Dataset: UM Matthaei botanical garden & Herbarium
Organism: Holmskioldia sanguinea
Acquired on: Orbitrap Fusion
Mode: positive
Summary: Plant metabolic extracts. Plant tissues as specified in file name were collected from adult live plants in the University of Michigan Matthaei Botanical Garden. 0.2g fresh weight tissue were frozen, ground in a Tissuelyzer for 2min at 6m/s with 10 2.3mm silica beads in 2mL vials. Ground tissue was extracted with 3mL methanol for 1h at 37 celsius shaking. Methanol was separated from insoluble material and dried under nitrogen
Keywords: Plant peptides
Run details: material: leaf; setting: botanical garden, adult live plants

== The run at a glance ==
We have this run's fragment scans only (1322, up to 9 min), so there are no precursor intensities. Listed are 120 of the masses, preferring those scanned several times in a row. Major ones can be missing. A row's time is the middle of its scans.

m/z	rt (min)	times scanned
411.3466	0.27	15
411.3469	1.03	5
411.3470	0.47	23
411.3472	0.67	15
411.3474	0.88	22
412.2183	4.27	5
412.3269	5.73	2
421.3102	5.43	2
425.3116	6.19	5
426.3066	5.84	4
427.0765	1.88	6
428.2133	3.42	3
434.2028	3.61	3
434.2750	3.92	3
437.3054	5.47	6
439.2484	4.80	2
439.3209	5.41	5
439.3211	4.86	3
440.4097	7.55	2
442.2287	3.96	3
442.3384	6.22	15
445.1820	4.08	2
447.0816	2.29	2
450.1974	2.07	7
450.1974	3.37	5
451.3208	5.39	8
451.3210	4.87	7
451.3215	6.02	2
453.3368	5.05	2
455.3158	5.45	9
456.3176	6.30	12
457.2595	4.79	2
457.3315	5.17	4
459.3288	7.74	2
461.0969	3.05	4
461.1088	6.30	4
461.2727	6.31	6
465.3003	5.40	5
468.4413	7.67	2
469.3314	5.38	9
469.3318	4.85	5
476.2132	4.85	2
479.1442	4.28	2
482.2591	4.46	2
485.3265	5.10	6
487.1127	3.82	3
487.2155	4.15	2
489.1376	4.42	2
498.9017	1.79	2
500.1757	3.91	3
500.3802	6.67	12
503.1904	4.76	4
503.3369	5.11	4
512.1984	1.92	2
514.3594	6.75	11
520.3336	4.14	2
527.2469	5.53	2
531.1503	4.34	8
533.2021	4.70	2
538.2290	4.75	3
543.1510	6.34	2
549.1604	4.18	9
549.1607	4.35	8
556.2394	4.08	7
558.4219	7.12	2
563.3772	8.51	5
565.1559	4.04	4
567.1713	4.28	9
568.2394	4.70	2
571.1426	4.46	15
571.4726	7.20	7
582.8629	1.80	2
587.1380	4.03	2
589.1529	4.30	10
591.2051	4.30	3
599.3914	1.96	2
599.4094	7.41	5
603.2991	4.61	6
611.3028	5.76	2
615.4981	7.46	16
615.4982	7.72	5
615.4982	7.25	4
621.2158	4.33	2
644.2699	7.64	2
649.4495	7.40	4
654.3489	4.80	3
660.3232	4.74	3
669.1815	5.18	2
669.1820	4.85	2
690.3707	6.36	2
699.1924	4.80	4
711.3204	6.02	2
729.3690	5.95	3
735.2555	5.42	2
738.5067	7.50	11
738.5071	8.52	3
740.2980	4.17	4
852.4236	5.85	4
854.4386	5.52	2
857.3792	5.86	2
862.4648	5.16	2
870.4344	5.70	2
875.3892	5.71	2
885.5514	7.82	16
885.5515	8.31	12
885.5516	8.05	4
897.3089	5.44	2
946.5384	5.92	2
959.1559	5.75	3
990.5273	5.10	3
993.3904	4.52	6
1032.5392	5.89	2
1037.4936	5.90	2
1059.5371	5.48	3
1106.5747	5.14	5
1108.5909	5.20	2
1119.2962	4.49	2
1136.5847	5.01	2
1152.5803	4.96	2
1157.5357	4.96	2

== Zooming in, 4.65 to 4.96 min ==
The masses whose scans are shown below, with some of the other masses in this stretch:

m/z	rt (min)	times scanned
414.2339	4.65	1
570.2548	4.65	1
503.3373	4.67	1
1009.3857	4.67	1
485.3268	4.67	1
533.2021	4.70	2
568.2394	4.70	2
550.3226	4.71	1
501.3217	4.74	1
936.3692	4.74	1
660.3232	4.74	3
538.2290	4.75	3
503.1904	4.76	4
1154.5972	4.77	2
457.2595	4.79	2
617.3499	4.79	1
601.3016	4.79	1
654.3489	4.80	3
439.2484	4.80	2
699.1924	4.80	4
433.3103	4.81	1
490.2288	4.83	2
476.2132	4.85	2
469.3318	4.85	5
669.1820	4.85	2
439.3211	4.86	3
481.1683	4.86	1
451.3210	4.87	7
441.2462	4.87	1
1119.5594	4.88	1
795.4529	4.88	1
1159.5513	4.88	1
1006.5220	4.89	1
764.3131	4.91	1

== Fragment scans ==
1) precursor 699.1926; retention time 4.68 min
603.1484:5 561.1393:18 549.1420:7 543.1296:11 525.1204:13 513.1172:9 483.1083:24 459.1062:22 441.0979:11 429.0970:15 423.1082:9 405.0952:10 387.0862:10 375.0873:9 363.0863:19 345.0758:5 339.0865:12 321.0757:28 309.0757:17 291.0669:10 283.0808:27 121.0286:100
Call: Ion C34H35O16+, likely [M+H]+ of C34H34O16; structure open. (p = 0.97). Class: Flavonoids.
Peak assignments:
561.1393 C30H25O11+
549.1420 C29H25O11+
441.0979 C26H17O7+
429.0970 C25H17O7+
423.1082 C23H19O8+
387.0862 C23H15O6+
375.0873 C22H15O6+
363.0863 C21H15O6+
345.0758 C21H13O5+
339.0865 C19H15O6+
321.0757 C19H13O5+
309.0757 C18H13O5+
283.0808 C13H15O7+
121.0286 C7H5O2+
Possible structures for C34H34O16 [M+H]+ (probability):
O=C(OC1C(c2c(O)c(C3OC(CO)C(O)C(O)C3O)c(O)c3c(=O)cc(-c4ccccc4)oc23)OC(CO)C(O)C1O)c1ccc(O)cc1 (in silico), p=0.11
O=C(OC1C(c2c(O)c(C3OC(CO)C(O)C(O)C3O)c3oc(-c4ccccc4)cc(=O)c3c2O)OC(CO)C(O)C1O)c1ccc(O)cc1 (in silico), p=0.03
not listed, p=0.86

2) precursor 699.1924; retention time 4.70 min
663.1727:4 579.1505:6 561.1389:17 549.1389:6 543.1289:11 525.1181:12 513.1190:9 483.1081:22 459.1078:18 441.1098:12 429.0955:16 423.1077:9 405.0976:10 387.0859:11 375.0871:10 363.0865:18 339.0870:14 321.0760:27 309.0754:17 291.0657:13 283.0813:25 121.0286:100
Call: Ion C34H35O16+, likely [M+H]+ of C34H34O16; structure open. (p = 0.98). Class: Flavonoids.
Peak assignments:
663.1727 C34H31O14+
579.1505 C30H27O12+
561.1389 C30H25O11+
549.1389 C29H25O11+
459.1078 C26H19O8+
423.1077 C23H19O8+
405.0976 C23H17O7+
387.0859 C23H15O6+
375.0871 C22H15O6+
363.0865 C21H15O6+
339.0870 C19H15O6+
321.0760 C19H13O5+
309.0754 C18H13O5+
291.0657 C18H11O4+
283.0813 C13H15O7+
121.0286 C7H5O2+
Possible structures for C34H34O16 [M+H]+ (probability):
O=C(OC1C(c2c(O)c(C3OC(CO)C(O)C(O)C3O)c(O)c3c(=O)cc(-c4ccccc4)oc23)OC(CO)C(O)C1O)c1ccc(O)cc1 (in silico), p=0.11
O=C(OC1C(c2c(O)c(C3OC(CO)C(O)C(O)C3O)c3oc(-c4ccccc4)cc(=O)c3c2O)OC(CO)C(O)C1O)c1ccc(O)cc1 (in silico), p=0.03
not listed, p=0.86

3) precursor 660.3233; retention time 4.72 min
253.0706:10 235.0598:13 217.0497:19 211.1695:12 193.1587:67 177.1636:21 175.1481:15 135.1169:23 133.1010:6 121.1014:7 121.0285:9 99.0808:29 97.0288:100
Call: Ion C31H50NO14+, likely [M+NH4]+ of C31H46O14; structure open. (p = 0.98).
Peak assignments:
253.0706 C12H13O6+
235.0598 C12H11O5+
217.0497 C12H9O4+
211.1695 C13H23O2+
193.1587 C13H21O+
177.1636 C13H21+
175.1481 C13H19+
135.1169 C10H15+
133.1010 C10H13+
121.1014 C9H13+
121.0285 C7H5O2+
99.0808 C6H11O+
97.0288 C5H5O2+
Possible structures for C31H46O14 [M+NH4]+ (probability):
CC(O)C=CC1(O)C(C)CC(OC2OC(CO)C(O)C(O)C2OC2OCC(O)(COC(=O)c3ccc(O)cc3)C2O)CC1(C)C, p=0.10
CC(CCC1(O)C(C)CC(=O)CC1(C)C)OC1OC(COC2OCC(O)(COC(=O)c3ccc(O)cc3)C2O)C(O)C(O)C1O (in silico), p=0.03
not listed, p=0.87

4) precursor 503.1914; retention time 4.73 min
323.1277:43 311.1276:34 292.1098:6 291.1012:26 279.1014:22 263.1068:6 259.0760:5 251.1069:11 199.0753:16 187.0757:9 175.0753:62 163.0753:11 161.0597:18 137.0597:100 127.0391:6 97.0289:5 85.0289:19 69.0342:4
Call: Ion formula C26H31O10+; adduct and structure open. (p = 1.00).
Peak assignments:
323.1277 C20H19O4+
311.1276 C19H19O4+
291.1012 C19H15O3+
279.1014 C18H15O3+
263.1068 C18H15O2+
259.0760 C18H11O2+
251.1069 C17H15O2+
199.0753 C13H11O2+
187.0757 C12H11O2+
175.0753 C11H11O2+
163.0753 C10H11O2+
161.0597 C10H9O2+
137.0597 C8H9O2+
127.0391 C6H7O3+
97.0289 C5H5O2+
85.0289 C4H5O2+
69.0342 C4H5O+

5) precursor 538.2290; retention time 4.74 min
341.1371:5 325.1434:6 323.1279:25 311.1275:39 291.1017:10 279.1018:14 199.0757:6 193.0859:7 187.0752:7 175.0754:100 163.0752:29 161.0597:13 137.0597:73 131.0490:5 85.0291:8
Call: [M+NH4]+ of C26H32O11; a weak lead is COc1cc(C2Oc3c(OC)cc(C=CCO)cc3C2COC2OC(CO)C(O)C(O)C2O)ccc1O or something close to it. (p = 0.52). Class: 2-arylbenzofuran flavonoids.
Peak assignments:
325.1434 C20H21O4+
311.1275 C19H19O4+
291.1017 C19H15O3+
279.1018 C18H15O3+
199.0757 C13H11O2+
193.0859 C11H13O3+
187.0752 C12H11O2+
175.0754 C11H11O2+
163.0752 C10H11O2+
161.0597 C10H9O2+
137.0597 C8H9O2+
131.0490 C9H7O+
85.0291 C4H5O2+

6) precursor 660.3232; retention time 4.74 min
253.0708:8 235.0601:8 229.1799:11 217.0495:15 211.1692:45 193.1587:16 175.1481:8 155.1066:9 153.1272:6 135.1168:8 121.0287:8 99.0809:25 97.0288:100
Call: Ion C31H50NO14+, likely [M+NH4]+ of C31H46O14; structure open. (p = 0.99).
Peak assignments:
253.0708 C12H13O6+
235.0601 C12H11O5+
229.1799 C13H25O3+
217.0495 C12H9O4+
211.1692 C13H23O2+
193.1587 C13H21O+
175.1481 C13H19+
155.1066 C9H15O2+
153.1272 C10H17O+
135.1168 C10H15+
121.0287 C7H5O2+
99.0809 C6H11O+
97.0288 C5H5O2+
Possible structures for C31H46O14 [M+NH4]+ (probability):
CC(O)C=CC1(O)C(C)CC(OC2OC(CO)C(O)C(O)C2OC2OCC(O)(COC(=O)c3ccc(O)cc3)C2O)CC1(C)C, p=0.10
CC(CCC1(O)C(C)CC(=O)CC1(C)C)OC1OC(COC2OCC(O)(COC(=O)c3ccc(O)cc3)C2O)C(O)C(O)C1O (in silico), p=0.03
not listed, p=0.87

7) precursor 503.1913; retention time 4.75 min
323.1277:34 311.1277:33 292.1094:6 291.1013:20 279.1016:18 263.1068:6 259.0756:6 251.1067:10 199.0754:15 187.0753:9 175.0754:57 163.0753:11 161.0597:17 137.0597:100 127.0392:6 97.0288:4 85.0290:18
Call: Appears at about the same time as scan 5, and together they fit one molecule, C26H32O11, as [M+NH4]+ there and [M+H-H2O]+ here. That would make the ion C26H31O10+.
Peak assignments:
323.1277 C20H19O4+
311.1277 C19H19O4+
291.1013 C19H15O3+
279.1016 C18H15O3+
263.1068 C18H15O2+
259.0756 C18H11O2+
251.1067 C17H15O2+
199.0754 C13H11O2+
187.0753 C12H11O2+
175.0754 C11H11O2+
163.0753 C10H11O2+
161.0597 C10H9O2+
137.0597 C8H9O2+
127.0392 C6H7O3+
97.0288 C5H5O2+
85.0290 C4H5O2+

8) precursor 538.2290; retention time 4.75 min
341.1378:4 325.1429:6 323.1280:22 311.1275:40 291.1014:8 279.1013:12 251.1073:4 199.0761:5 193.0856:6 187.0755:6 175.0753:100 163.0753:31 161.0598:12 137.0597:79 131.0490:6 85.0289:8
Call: [M+NH4]+ of C26H32O11; a weak lead is COc1cc(C2Oc3c(OC)cc(C=CCO)cc3C2COC2OC(CO)C(O)C(O)C2O)ccc1O or something close to it. (p = 0.52).
Peak assignments:
341.1378 C20H21O5+
325.1429 C20H21O4+
311.1275 C19H19O4+
291.1014 C19H15O3+
279.1013 C18H15O3+
251.1073 C17H15O2+
199.0761 C13H11O2+
193.0856 C11H13O3+
187.0755 C12H11O2+
175.0753 C11H11O2+
163.0753 C10H11O2+
161.0598 C10H9O2+
137.0597 C8H9O2+
131.0490 C9H7O+
85.0289 C4H5O2+

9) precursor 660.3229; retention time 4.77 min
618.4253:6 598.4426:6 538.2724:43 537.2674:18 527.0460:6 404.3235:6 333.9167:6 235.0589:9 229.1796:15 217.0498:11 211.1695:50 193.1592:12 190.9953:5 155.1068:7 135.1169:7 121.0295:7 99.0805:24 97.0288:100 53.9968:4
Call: Ion C31H50NO14+, likely [M+NH4]+ of C31H46O14; structure open. (p = 0.94).
Peak assignments:
229.1796 C13H25O3+
217.0498 C12H9O4+
211.1695 C13H23O2+
193.1592 C13H21O+
155.1068 C9H15O2+
135.1169 C10H15+
121.0295 C7H5O2+
99.0805 C6H11O+
97.0288 C5H5O2+
Possible structures for C31H46O14 [M+NH4]+ (probability):
CC(O)C=CC1(O)C(C)CC(OC2OC(CO)C(O)C(O)C2OC2OCC(O)(COC(=O)c3ccc(O)cc3)C2O)CC1(C)C, p=0.10
CC(CCC1(O)C(C)CC(=O)CC1(C)C)OC1OC(COC2OCC(O)(COC(=O)c3ccc(O)cc3)C2O)C(O)C(O)C1O (in silico), p=0.03
not listed, p=0.87

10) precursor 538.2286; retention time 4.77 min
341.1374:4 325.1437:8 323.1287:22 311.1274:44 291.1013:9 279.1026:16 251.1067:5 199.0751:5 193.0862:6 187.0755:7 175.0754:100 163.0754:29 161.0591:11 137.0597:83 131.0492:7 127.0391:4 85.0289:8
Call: [M+NH4]+ of C26H32O11; a weak lead is COc1cc(C2Oc3c(OC)cc(C=CCO)cc3C2COC2OC(CO)C(O)C(O)C2O)ccc1O or something close to it. (p = 0.52). Class: 2-arylbenzofuran flavonoids.
Peak assignments:
325.1437 C20H21O4+
311.1274 C19H19O4+
291.1013 C19H15O3+
279.1026 C18H15O3+
251.1067 C17H15O2+
199.0751 C13H11O2+
193.0862 C11H13O3+
187.0755 C12H11O2+
175.0754 C11H11O2+
163.0754 C10H11O2+
161.0591 C10H9O2+
137.0597 C8H9O2+
131.0492 C9H7O+
127.0391 C6H7O3+
85.0289 C4H5O2+

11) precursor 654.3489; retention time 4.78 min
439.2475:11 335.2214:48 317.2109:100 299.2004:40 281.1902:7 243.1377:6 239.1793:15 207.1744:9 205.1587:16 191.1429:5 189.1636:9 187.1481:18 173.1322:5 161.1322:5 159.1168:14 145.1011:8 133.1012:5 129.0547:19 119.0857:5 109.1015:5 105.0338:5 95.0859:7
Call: Ion C33H52NO12+, likely [M+NH4]+ of C33H48O12; structure open. (p = 0.98).
Peak assignments:
335.2214 C20H31O4+
317.2109 C20H29O3+
299.2004 C20H27O2+
281.1902 C20H25O+
243.1377 C16H19O2+
239.1793 C18H23+
207.1744 C14H23O+
205.1587 C14H21O+
191.1429 C13H19O+
189.1636 C14H21+
187.1481 C14H19+
173.1322 C13H17+
161.1322 C12H17+
159.1168 C12H15+
145.1011 C11H13+
133.1012 C10H13+
129.0547 C6H9O3+
119.0857 C9H11+
109.1015 C8H13+
105.0338 C7H5O+
95.0859 C7H11+

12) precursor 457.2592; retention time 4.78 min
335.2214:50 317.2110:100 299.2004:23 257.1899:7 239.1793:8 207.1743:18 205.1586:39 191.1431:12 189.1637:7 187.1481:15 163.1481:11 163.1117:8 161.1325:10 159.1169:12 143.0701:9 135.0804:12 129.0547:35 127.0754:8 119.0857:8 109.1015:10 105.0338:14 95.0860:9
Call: Ion formula C27H37O6+; adduct and structure open. (p = 0.99).
Peak assignments:
335.2214 C20H31O4+
317.2110 C20H29O3+
299.2004 C20H27O2+
257.1899 C18H25O+
239.1793 C18H23+
207.1743 C14H23O+
205.1586 C14H21O+
191.1431 C13H19O+
189.1637 C14H21+
187.1481 C14H19+
163.1481 C12H19+
163.1117 C11H15O+
161.1325 C12H17+
159.1169 C12H15+
143.0701 C7H11O3+
135.0804 C9H11O+
129.0547 C6H9O3+
127.0754 C7H11O2+
119.0857 C9H11+
109.1015 C8H13+
105.0338 C7H5O+
95.0860 C7H11+

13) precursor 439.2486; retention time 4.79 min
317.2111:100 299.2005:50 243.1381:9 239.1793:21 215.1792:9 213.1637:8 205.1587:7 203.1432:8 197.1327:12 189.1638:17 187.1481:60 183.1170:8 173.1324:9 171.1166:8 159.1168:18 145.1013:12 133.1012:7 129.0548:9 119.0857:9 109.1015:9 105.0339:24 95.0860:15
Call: Ion formula C27H35O5+; adduct and structure open. (p = 0.96).
Peak assignments:
317.2111 C20H29O3+
299.2005 C20H27O2+
243.1381 C16H19O2+
239.1793 C18H23+
215.1792 C16H23+
213.1637 C16H21+
205.1587 C14H21O+
203.1432 C14H19O+
197.1327 C15H17+
189.1638 C14H21+
187.1481 C14H19+
183.1170 C14H15+
173.1324 C13H17+
171.1166 C13H15+
159.1168 C12H15+
145.1013 C11H13+
133.1012 C10H13+
129.0548 C6H9O3+
119.0857 C9H11+
109.1015 C8H13+
105.0339 C7H5O+
95.0860 C7H11+

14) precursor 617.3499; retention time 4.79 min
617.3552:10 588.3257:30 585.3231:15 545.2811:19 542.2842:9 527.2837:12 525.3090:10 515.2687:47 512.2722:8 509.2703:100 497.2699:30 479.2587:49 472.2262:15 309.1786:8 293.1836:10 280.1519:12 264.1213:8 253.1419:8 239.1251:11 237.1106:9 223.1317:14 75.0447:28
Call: Precursor loses CH4O to 585.3231. Fragments with one fitting formula: 75.0447 C3H7O2+.

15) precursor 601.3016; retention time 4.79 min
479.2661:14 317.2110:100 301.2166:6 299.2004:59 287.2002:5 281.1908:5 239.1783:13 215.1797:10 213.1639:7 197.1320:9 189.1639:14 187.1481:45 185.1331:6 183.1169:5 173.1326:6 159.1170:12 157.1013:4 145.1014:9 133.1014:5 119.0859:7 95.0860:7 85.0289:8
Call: Appears at about the same time as scan 11, and together they fit one molecule, C33H48O12, as [M+NH4]+ there and [M+H-2H2O]+ here. That would make the ion C33H45O10+.
Peak assignments:
479.2661 C26H39O8+
317.2110 C20H29O3+
301.2166 C20H29O2+
299.2004 C20H27O2+
287.2002 C19H27O2+
281.1908 C20H25O+
215.1797 C16H23+
213.1639 C16H21+
197.1320 C15H17+
189.1639 C14H21+
187.1481 C14H19+
185.1331 C14H17+
183.1169 C14H15+
173.1326 C13H17+
159.1170 C12H15+
157.1013 C12H13+
145.1014 C11H13+
133.1014 C10H13+
119.0859 C9H11+
95.0860 C7H11+
85.0289 C4H5O2+

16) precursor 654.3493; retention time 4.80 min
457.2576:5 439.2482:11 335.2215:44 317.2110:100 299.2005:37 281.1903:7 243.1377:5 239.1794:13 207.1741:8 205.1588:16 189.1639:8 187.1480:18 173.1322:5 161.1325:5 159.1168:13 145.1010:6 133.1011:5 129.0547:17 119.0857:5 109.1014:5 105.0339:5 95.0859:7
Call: Ion C33H52NO12+, likely [M+NH4]+ of C33H48O12; structure open. (p = 0.98).
Peak assignments:
335.2215 C20H31O4+
317.2110 C20H29O3+
299.2005 C20H27O2+
281.1903 C20H25O+
243.1377 C16H19O2+
239.1794 C18H23+
207.1741 C14H23O+
205.1588 C14H21O+
189.1639 C14H21+
187.1480 C14H19+
173.1322 C13H17+
161.1325 C12H17+
159.1168 C12H15+
145.1010 C11H13+
133.1011 C10H13+
129.0547 C6H9O3+
119.0857 C9H11+
109.1014 C8H13+
105.0339 C7H5O+
95.0859 C7H11+

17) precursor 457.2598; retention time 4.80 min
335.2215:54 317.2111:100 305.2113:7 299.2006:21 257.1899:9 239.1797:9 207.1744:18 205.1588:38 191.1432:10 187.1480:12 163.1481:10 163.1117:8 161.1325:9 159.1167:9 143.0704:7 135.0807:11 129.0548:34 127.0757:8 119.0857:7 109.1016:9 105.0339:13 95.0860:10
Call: Ion C27H37O6+, likely [M+H]+ of C27H36O6; structure open. (p = 0.82).
Peak assignments:
335.2215 C20H31O4+
317.2111 C20H29O3+
305.2113 C19H29O3+
299.2006 C20H27O2+
257.1899 C18H25O+
239.1797 C18H23+
207.1744 C14H23O+
205.1588 C14H21O+
191.1432 C13H19O+
187.1480 C14H19+
163.1481 C12H19+
163.1117 C11H15O+
161.1325 C12H17+
159.1167 C12H15+
143.0704 C7H11O3+
135.0807 C9H11O+
129.0548 C6H9O3+
127.0757 C7H11O2+
119.0857 C9H11+
109.1016 C8H13+
105.0339 C7H5O+
95.0860 C7H11+

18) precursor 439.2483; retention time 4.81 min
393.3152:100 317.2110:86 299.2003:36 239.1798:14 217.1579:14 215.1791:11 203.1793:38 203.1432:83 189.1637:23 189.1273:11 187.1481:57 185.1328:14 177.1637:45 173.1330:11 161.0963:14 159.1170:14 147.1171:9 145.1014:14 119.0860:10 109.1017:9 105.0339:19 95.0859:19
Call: Elutes with scan 17, and the two masses fit one molecule, C27H36O6, as [M+H]+ there and [M+H-H2O]+ here. That would make the ion C27H35O5+.
Peak assignments:
317.2110 C20H29O3+
299.2003 C20H27O2+
239.1798 C18H23+
215.1791 C16H23+
203.1793 C15H23+
203.1432 C14H19O+
189.1637 C14H21+
189.1273 C13H17O+
187.1481 C14H19+
185.1328 C14H17+
177.1637 C13H21+
173.1330 C13H17+
161.0963 C11H13O+
159.1170 C12H15+
147.1171 C11H15+
145.1014 C11H13+
119.0860 C9H11+
109.1017 C8H13+
105.0339 C7H5O+
95.0859 C7H11+

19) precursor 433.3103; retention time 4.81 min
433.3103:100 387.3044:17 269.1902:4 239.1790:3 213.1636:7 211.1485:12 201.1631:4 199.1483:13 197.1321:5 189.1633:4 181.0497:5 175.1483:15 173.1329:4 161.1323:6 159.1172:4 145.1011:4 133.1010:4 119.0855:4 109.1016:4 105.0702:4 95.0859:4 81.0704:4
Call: Ion formula C30H41O2+; adduct and structure open. (p = 0.99).
Peak assignments:
433.3103 C30H41O2+ precursor
387.3044 C29H39+
269.1902 C19H25O+
239.1790 C18H23+
213.1636 C16H21+
211.1485 C16H19+
199.1483 C15H19+
197.1321 C15H17+
189.1633 C14H21+
175.1483 C13H19+
173.1329 C13H17+
161.1323 C12H17+
159.1172 C12H15+
145.1011 C11H13+
133.1010 C10H13+
119.0855 C9H11+
109.1016 C8H13+
105.0702 C8H9+
95.0859 C7H11+
81.0704 C6H9+

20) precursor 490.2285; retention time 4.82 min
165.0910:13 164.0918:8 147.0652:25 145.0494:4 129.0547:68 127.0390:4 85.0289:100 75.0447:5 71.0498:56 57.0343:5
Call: [M+NH4]+ of C22H32O11; a weak lead is Eugenol rutinoside, C=CCc1ccc(OC2OC(COC3OC(C)C(O)C(O)C3O)C(O)C(O)C2O)c(OC)c1 or something close to it. (p = 0.52).
Peak assignments:
165.0910 C10H13O2+
164.0918 C6H14NO4+
147.0652 C6H11O4+
145.0494 C6H9O4+
129.0547 C6H9O3+
127.0390 C6H7O3+
85.0289 C4H5O2+
75.0447 C3H7O2+
71.0498 C4H7O+
57.0343 C3H5O+
Possible structures for C22H32O11 [M+NH4]+ (probability):
Eugenol rutinoside, C=CCc1ccc(OC2OC(COC3OC(C)C(O)C(O)C3O)C(O)C(O)C2O)c(OC)c1, p=0.35
not listed, p=0.65

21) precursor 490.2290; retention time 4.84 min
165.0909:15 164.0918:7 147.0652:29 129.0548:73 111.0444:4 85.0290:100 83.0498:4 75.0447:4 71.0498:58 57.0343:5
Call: [M+NH4]+ of C22H32O11; a weak lead is Eugenol rutinoside, C=CCc1ccc(OC2OC(COC3OC(C)C(O)C(O)C3O)C(O)C(O)C2O)c(OC)c1 or something close to it. (p = 0.52).
Peak assignments:
165.0909 C10H13O2+
164.0918 C6H14NO4+
147.0652 C6H11O4+
129.0548 C6H9O3+
111.0444 C6H7O2+
85.0290 C4H5O2+
83.0498 C5H7O+
75.0447 C3H7O2+
71.0498 C4H7O+
57.0343 C3H5O+
Possible structures for C22H32O11 [M+NH4]+ (probability):
Eugenol rutinoside, C=CCc1ccc(OC2OC(COC3OC(C)C(O)C(O)C3O)C(O)C(O)C2O)c(OC)c1, p=0.35
not listed, p=0.65

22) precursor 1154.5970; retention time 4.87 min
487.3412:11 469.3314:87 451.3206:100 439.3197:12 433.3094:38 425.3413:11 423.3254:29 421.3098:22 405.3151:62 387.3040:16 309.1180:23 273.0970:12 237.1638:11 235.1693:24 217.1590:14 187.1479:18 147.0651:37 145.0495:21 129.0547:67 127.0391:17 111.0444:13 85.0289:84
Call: Ion C54H92NO25+, likely [M+NH4]+ of C54H88O25; structure open. (p = 0.76). Class: Prenol lipids.
Peak assignments:
487.3412 C30H47O5+
469.3314 C30H45O4+
451.3206 C30H43O3+
433.3094 C30H41O2+
425.3413 C29H45O2+
423.3254 C29H43O2+
421.3098 C29H41O2+
405.3151 C29H41O+
387.3040 C29H39+
309.1180 C12H21O9+
273.0970 C12H17O7+
237.1638 C18H21+
235.1693 C15H23O2+
217.1590 C15H21O+
187.1479 C14H19+
147.0651 C6H11O4+
145.0495 C6H9O4+
129.0547 C6H9O3+
127.0391 C6H7O3+
111.0444 C6H7O2+
85.0289 C4H5O2+

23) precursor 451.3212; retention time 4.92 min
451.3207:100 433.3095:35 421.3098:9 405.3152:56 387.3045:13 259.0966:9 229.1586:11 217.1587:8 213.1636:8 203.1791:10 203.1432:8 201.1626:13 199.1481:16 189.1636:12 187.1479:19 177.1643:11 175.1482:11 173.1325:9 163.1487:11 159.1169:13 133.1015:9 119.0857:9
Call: C30H42O3, [M+H]+: Dysolenticin B or an isomer (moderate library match). CC(C)=CC1C=C(C2CCC3(C)C4=CCC5C(C)(C)C(=O)CCC5(C)C4CCC23C)C(=O)O1.
Peak assignments:
451.3207 C30H43O3+ precursor
433.3095 C30H41O2+
405.3152 C29H41O+
387.3045 C29H39+
229.1586 C16H21O+
217.1587 C15H21O+
213.1636 C16H21+
203.1791 C15H23+
199.1481 C15H19+
189.1636 C14H21+
187.1479 C14H19+
177.1643 C13H21+
175.1482 C13H19+
173.1325 C13H17+
163.1487 C12H19+
159.1169 C12H15+
133.1015 C10H13+
119.0857 C9H11+

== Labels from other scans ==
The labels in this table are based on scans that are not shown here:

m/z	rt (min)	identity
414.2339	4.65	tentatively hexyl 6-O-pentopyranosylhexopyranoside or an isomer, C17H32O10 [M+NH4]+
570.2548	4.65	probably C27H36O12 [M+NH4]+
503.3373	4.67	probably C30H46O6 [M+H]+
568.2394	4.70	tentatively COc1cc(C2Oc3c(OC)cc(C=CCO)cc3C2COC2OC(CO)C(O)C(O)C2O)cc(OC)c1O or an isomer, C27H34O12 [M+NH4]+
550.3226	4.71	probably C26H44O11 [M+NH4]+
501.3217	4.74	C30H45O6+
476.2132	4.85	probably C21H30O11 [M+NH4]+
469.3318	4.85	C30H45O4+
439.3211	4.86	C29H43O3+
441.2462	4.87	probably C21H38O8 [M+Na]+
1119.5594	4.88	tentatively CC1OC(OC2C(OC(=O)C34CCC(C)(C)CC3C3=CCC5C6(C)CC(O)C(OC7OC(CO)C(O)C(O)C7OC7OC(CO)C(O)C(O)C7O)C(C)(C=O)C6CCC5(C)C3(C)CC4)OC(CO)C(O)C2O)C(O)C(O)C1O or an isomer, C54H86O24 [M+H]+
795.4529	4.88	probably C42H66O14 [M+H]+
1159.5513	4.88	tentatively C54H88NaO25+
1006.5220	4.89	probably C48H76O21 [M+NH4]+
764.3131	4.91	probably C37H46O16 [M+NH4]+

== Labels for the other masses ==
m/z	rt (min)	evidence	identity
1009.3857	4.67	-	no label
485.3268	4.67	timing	probably [M+H-H2O]+ of the molecule that gives 503.3373 (C30H46O6)
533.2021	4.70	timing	probably [M+H-H2O]+ of the molecule that gives 568.2394 (C27H34O12)
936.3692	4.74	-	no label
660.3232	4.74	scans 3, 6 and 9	probably C31H46O14 [M+NH4]+
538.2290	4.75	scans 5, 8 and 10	tentatively COc1cc(C2Oc3c(OC)cc(C=CCO)cc3C2COC2OC(CO)C(O)C(O)C2O)ccc1O or an isomer, C26H32O11 [M+NH4]+
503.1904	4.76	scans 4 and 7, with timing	probably [M+H-H2O]+ of the molecule that gives 538.2290 (C26H32O11)
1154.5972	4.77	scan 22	probably C54H88O25 [M+NH4]+
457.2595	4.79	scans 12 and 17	probably C27H36O6 [M+H]+
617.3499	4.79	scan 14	no label
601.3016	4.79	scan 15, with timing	probably [M+H-2H2O]+ of the molecule that gives 654.3489 (C33H48O12)
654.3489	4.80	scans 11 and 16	probably C33H48O12 [M+NH4]+
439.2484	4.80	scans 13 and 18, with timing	probably [M+H-H2O]+ of the molecule that gives 457.2595 (C27H36O6)
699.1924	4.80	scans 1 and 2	probably C34H34O16 [M+H]+
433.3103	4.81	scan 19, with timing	probably [M+H-H2O]+ of the molecule that gives 451.3210 (tentatively Dysolenticin B or an isomer)
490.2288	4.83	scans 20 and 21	tentatively Eugenol rutinoside or an isomer, C22H32O11 [M+NH4]+
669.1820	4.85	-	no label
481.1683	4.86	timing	probably [M+Na]+ of the molecule that gives 476.2132 (C21H30O11)
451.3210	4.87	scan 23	tentatively Dysolenticin B or an isomer, C30H42O3 [M+H]+

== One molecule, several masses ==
- At 4.67 min, 2 masses probably come from one molecule, C30H46O6: 503.3373 [M+H]+ and 485.3268 [M+H-H2O]+.
- At 4.70 min, 2 masses probably come from one molecule, tentatively COc1cc(C2Oc3c(OC)cc(C=CCO)cc3C2COC2OC(CO)C(O)C(O)C2O)cc(OC)c1O or an isomer (C27H34O12): 568.2394 [M+NH4]+ and 533.2021 [M+H-H2O]+.
- At 4.75 min, 2 masses probably come from one molecule, tentatively COc1cc(C2Oc3c(OC)cc(C=CCO)cc3C2COC2OC(CO)C(O)C(O)C2O)ccc1O or an isomer (C26H32O11): 538.2290 [M+NH4]+ and 503.1904 [M+H-H2O]+.
- At 4.79 min, 2 masses probably come from one molecule, C27H36O6: 457.2595 [M+H]+ and 439.2484 [M+H-H2O]+.
- At 4.80 min, 2 masses probably come from one molecule, C33H48O12: 654.3489 [M+NH4]+ and 601.3016 [M+H-2H2O]+.
- At 4.85 min, 2 masses probably come from one molecule, C21H30O11: 476.2132 [M+NH4]+ and 481.1683 [M+Na]+.
- At 4.87 min, 2 masses probably come from one molecule, tentatively Dysolenticin B or an isomer (C30H42O3): 451.3210 [M+H]+ and 433.3103 [M+H-H2O]+.